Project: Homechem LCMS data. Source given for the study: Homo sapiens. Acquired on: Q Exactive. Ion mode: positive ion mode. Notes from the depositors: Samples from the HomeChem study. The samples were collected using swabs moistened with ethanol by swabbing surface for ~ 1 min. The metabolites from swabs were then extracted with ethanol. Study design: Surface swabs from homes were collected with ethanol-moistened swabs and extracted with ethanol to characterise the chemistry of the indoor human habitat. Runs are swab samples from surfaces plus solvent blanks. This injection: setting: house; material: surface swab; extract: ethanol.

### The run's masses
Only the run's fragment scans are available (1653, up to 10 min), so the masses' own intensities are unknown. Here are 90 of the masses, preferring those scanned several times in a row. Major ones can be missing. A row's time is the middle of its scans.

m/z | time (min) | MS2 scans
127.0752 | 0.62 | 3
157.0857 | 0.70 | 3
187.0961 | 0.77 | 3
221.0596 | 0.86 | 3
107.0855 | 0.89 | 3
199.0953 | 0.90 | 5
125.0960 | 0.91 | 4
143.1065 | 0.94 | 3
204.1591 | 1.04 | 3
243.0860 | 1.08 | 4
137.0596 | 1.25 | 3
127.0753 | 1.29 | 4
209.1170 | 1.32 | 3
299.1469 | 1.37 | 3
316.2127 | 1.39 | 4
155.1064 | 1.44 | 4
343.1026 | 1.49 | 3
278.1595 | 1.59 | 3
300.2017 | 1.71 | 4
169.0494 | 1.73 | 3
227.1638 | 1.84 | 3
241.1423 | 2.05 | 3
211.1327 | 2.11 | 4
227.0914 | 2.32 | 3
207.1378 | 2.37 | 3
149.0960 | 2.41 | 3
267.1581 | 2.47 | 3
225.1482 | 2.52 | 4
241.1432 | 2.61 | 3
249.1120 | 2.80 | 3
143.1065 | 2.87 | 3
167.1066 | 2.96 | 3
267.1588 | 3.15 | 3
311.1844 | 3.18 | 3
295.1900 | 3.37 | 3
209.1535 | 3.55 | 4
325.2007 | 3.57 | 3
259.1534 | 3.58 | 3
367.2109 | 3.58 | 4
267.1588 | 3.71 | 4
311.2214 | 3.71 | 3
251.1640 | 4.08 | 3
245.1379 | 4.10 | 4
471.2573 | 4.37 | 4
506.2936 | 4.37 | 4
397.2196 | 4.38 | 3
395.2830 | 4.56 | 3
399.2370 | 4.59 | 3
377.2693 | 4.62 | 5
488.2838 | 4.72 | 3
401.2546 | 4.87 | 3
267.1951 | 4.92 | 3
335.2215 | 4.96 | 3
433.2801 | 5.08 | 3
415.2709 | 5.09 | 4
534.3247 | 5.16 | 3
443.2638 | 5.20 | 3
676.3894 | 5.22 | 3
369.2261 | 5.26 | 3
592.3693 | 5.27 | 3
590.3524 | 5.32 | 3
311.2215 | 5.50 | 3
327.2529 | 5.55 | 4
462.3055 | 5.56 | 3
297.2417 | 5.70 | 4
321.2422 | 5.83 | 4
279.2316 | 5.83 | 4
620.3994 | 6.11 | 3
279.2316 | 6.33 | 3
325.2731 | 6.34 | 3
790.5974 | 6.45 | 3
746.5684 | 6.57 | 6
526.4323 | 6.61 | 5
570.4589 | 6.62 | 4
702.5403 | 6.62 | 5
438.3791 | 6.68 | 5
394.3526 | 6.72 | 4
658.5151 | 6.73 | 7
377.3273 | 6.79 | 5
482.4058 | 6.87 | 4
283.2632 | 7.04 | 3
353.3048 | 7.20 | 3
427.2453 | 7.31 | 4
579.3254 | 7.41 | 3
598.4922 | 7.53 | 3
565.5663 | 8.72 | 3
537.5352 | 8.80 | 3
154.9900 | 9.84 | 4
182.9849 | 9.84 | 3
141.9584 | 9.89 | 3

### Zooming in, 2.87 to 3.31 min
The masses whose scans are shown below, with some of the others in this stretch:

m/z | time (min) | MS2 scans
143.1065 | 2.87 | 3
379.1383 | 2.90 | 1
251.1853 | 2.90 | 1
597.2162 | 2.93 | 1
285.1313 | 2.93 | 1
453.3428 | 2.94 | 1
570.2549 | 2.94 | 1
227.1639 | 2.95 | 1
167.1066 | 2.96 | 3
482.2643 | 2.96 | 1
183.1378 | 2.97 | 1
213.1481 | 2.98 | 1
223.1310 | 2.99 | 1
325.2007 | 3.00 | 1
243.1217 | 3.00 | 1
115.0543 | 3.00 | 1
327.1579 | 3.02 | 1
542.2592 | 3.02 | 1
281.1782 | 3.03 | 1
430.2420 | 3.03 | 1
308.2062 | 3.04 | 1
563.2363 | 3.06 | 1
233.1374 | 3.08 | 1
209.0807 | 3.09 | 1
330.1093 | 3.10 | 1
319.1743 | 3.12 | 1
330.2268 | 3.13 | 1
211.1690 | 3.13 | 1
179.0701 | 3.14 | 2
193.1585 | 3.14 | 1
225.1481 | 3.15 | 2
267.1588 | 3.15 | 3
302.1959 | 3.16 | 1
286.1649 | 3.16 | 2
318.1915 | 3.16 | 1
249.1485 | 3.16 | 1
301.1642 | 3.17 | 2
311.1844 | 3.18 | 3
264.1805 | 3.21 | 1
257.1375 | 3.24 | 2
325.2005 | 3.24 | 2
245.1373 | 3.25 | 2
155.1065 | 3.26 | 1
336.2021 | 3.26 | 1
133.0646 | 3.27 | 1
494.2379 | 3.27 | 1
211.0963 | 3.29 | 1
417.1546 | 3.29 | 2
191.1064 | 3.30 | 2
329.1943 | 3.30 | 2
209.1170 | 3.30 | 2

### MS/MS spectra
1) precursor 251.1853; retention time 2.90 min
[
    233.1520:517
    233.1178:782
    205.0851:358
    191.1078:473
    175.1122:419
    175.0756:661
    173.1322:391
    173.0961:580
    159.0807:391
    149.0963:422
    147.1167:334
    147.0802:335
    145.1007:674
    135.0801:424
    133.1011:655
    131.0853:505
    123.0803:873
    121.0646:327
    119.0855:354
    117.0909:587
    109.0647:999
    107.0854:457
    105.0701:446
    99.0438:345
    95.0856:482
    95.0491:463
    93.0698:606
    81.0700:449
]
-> C12H27O5+; most likely C12H26O5 as [M+H]+. No structure assigned. Class: Organooxygen compounds. This scan alone may not settle the call.
Chance of each structure for C12H26O5 [M+H]+:
- 2,2'-(Oxydimethanediyl)bis(2-ethylpropane-1,3-diol), CCC(CO)(CO)COCC(CC)(CO)CO: 0.06
- CCC(CO)(COCC(C)O)COCC(C)O (in silico): 0.05
- other: 0.89

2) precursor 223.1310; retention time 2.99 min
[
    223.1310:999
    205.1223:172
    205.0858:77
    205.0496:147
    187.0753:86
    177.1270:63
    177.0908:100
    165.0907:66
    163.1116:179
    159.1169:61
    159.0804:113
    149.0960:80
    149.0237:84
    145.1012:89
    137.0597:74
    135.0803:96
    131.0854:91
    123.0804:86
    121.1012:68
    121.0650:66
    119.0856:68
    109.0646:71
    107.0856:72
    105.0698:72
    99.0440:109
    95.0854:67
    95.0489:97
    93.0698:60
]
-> Fragments with one fitting formula: 163.1116 C11H15O+, 145.1012 C11H13+, 131.0854 C10H11+, 99.0440 C5H7O2+, 95.0489 C6H7O+.

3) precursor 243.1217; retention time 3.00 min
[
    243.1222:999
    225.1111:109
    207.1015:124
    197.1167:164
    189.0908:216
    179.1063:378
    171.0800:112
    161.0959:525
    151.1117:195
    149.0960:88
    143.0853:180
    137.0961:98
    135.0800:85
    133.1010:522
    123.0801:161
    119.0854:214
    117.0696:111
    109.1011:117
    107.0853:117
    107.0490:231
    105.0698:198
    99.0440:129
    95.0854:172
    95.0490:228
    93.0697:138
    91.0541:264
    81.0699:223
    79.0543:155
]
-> Ion formula C12H19O5+; adduct and structure open.

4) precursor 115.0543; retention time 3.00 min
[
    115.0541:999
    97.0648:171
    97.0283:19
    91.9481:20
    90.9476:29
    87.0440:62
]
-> Ion formula probably C9H7+. May be an in-source fragment.

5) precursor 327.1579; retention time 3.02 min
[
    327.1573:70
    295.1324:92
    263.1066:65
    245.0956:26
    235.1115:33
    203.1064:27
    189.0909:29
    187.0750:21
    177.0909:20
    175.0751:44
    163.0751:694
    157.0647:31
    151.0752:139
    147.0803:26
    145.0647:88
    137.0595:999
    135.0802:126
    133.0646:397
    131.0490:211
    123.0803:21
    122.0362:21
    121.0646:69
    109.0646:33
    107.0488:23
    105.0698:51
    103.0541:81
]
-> Peaks explained: 295.1324 C19H19O3+, 163.0751 C10H11O2+, 151.0752 C9H11O2+, 137.0595 C8H9O2+, 133.0646 C9H9O+, 131.0490 C9H7O+. Ion formula C20H23O4+; adduct and structure open.

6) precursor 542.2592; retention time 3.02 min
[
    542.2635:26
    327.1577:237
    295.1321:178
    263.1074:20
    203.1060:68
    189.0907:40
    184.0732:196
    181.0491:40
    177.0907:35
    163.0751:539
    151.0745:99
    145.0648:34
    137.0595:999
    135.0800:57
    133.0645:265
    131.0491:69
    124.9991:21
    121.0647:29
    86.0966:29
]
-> [M+NH4]+ of C26H36O11; a weak lead is Secoisolariciresinol monoglucoside, COc1cc(CC(CO)C(COC2OC(CO)C(O)C(O)C2O)Cc2ccc(O)c(OC)c2)ccc1O or something close to it. Class: Lignan glycosides.

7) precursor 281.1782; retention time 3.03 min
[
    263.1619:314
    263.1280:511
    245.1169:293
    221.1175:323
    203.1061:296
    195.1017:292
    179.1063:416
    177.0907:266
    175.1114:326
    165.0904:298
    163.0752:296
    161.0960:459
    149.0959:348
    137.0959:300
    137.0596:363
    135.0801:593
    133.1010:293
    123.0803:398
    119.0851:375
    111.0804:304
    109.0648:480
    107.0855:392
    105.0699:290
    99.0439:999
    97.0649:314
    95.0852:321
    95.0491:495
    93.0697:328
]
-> Ion formula probably C12H26NO6+. What was isolated is the M+1 isotope of that ion.

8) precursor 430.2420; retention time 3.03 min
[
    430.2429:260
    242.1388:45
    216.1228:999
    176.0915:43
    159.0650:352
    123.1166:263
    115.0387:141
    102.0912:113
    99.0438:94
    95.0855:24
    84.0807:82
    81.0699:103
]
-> [M+H]+ of C21H35NO8, probably COC(=O)CCC(=O)OCCN1C(C)(C)CC(OC(=O)CCC(=O)OC)CC1(C)C. Class: Carboxylic acids and derivatives.
Chance of each structure for C21H35NO8 [M+H]+:
- COC(=O)CCC(=O)OCCN1C(C)(C)CC(OC(=O)CCC(=O)OC)CC1(C)C: 0.78
- other: 0.22

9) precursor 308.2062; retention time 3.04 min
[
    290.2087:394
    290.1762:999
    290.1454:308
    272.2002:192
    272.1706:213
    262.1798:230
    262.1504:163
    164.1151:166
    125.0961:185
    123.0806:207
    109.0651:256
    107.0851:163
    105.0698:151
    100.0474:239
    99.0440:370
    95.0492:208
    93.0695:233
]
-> Fragments with one fitting formula: 109.0651 C7H9O+, 107.0851 C8H11+, 99.0440 C5H7O2+, 95.0492 C6H7O+, 93.0695 C7H9+.

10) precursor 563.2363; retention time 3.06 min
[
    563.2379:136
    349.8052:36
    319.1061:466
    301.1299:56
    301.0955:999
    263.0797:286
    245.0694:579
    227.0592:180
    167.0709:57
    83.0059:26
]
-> Fragments with one fitting formula: 167.0709 C9H11O3+. Formula candidates: C29H36N2NaO8+ 0.33.

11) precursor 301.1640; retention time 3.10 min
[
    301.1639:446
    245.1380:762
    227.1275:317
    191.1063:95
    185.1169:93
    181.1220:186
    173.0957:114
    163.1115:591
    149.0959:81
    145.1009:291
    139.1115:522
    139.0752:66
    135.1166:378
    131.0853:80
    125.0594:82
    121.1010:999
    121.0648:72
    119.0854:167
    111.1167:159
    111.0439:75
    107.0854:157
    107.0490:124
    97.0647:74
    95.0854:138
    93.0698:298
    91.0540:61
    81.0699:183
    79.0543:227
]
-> Peaks explained: 245.1380 C12H21O5+, 163.1115 C11H15O+. Ion formula C15H25O6+; adduct and structure open.

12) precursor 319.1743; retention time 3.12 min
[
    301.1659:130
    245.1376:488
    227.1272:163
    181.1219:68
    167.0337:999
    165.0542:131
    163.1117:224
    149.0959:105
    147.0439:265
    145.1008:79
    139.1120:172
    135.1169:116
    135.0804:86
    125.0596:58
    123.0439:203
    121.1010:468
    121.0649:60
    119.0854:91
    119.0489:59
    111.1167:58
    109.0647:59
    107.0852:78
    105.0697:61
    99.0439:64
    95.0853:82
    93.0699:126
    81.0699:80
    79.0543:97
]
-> Neutral losses: C6H12O6 to 139.1120. Ion formula probably C15H27O7+. Another ion of the same compound would help confirm this.

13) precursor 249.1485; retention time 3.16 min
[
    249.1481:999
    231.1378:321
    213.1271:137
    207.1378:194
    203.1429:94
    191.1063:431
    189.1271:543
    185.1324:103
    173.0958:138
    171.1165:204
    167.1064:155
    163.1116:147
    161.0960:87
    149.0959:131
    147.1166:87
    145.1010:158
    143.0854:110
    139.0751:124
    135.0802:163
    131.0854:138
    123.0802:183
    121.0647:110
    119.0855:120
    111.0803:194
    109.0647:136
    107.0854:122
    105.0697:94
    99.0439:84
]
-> Ion formula C15H21O3+; adduct and structure open.

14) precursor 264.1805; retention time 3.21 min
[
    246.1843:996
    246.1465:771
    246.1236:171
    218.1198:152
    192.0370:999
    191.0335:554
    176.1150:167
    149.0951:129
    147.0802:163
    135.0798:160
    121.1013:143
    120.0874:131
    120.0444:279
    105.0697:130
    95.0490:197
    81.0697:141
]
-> Ion formula probably C12H26NO5+. Another ion of the same compound would help confirm this.

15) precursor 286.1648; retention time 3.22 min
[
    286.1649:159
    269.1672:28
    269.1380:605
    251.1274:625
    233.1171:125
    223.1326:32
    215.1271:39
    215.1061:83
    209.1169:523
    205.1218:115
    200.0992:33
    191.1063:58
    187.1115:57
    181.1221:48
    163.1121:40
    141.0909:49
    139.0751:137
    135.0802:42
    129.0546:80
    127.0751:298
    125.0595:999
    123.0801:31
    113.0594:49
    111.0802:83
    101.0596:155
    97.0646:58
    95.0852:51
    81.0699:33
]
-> C14H24NO5+; most likely C14H20O5 as [M+NH4]+. No structure assigned.
Chance of each structure for C14H20O5 [M+NH4]+:
- CC1(C2CCC(C3(C)CCC(=O)O3)O2)CCC(=O)O1: 0.47
- other: 0.53

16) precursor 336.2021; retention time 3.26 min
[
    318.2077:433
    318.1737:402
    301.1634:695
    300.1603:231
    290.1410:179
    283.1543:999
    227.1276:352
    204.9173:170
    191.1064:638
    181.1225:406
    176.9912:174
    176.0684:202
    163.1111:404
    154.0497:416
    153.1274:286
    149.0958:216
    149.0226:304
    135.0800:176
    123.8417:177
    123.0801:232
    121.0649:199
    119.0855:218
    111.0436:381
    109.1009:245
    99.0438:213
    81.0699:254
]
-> Ion formula C15H30NO7+; adduct and structure open.

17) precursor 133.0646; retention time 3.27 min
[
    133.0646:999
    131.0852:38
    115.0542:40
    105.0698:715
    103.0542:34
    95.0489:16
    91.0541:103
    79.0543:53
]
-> Ion formula C9H9O+; adduct and structure open.

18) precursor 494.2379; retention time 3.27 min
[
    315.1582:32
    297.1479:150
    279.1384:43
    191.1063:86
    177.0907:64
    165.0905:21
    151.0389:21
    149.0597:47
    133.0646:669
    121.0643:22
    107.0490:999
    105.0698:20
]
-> Level 2: 1,7-bis(4-hydroxyphenyl)-5-[(2R,3R,4S,5S,6R)-3,4,5-trihydroxy-6-(hydroxymethyl)oxan-2-yl]oxyheptan-3-one | C25H32O9 | [M+NH4]+ | O=C(CCc1ccc(O)cc1)CC(CCc1ccc(O)cc1)OC1OC(CO)C(O)C(O)C1O Regioisomers cannot be ruled out by MS2. (Phenylpropanoids and polyketides / Diarylheptanoids)

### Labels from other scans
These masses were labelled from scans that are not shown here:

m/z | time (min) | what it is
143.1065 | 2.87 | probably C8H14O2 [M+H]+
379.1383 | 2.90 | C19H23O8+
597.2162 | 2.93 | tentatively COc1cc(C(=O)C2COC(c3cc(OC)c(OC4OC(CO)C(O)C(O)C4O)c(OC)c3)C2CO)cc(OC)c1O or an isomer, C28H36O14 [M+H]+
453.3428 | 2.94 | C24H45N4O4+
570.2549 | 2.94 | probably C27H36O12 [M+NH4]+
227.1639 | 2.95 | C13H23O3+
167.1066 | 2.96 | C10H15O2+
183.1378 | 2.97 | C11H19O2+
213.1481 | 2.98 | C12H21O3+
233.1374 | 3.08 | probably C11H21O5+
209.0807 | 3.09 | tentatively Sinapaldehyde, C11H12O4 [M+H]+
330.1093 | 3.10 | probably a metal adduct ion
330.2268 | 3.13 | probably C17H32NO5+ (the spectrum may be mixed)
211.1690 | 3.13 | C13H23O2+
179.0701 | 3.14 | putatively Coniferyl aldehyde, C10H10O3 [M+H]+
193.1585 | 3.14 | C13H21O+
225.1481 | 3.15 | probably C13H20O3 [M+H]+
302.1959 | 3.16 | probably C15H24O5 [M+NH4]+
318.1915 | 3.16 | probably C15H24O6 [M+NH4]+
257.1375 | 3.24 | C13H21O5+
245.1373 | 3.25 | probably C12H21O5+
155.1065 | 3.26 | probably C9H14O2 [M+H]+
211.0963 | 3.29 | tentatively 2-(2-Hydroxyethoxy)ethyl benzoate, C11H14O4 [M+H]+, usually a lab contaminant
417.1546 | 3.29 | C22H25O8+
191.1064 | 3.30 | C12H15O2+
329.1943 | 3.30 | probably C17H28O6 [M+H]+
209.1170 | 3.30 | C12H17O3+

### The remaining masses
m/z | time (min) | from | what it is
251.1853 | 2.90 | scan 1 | probably C12H26O5 [M+H]+
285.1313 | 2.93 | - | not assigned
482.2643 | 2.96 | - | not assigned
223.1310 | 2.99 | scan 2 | not assigned
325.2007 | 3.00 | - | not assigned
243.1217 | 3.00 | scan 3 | C12H19O5+
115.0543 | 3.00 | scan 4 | tentatively C9H7+
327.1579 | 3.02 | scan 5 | C20H23O4+
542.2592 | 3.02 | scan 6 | tentatively Secoisolariciresinol monoglucoside or an isomer, C26H36O11 [M+NH4]+
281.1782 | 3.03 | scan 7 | perhaps an isotope peak of C12H26NO6+
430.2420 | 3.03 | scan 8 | likely COC(=O)CCC(=O)OCCN1C(C)(C)CC(OC(=O)CCC(=O)OC)CC1(C)C, C21H35NO8 [M+H]+, usually a lab contaminant
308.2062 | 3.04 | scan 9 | not assigned
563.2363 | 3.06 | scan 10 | not assigned
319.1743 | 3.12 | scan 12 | tentatively C15H27O7+
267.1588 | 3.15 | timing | probably [M+H-H2O]+ of the molecule that gives 302.1959 (C15H24O5)
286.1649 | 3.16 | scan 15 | probably C14H20O5 [M+NH4]+
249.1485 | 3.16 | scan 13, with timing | probably [M+H-2H2O]+ of the molecule that gives 302.1959 (C15H24O5)
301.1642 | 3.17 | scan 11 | C15H25O6+
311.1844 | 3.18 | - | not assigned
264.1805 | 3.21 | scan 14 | tentatively C12H26NO5+
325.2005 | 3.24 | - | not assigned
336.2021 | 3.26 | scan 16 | C15H30NO7+
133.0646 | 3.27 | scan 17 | C9H9O+
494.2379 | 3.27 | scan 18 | putatively 1,7-bis(4-hydroxyphenyl)-5-[(2R,3R,4S,5S,6R)-3,4,5-trihydroxy-6-(hydroxymethyl)oxan-2-yl]oxyheptan-3-one or an isomer, C25H32O9 [M+NH4]+

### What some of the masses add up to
- At 3.16 min, 3 masses probably come from one molecule, C15H24O5: 302.1959 [M+NH4]+, 267.1588 [M+H-H2O]+ and 249.1485 [M+H-2H2O]+.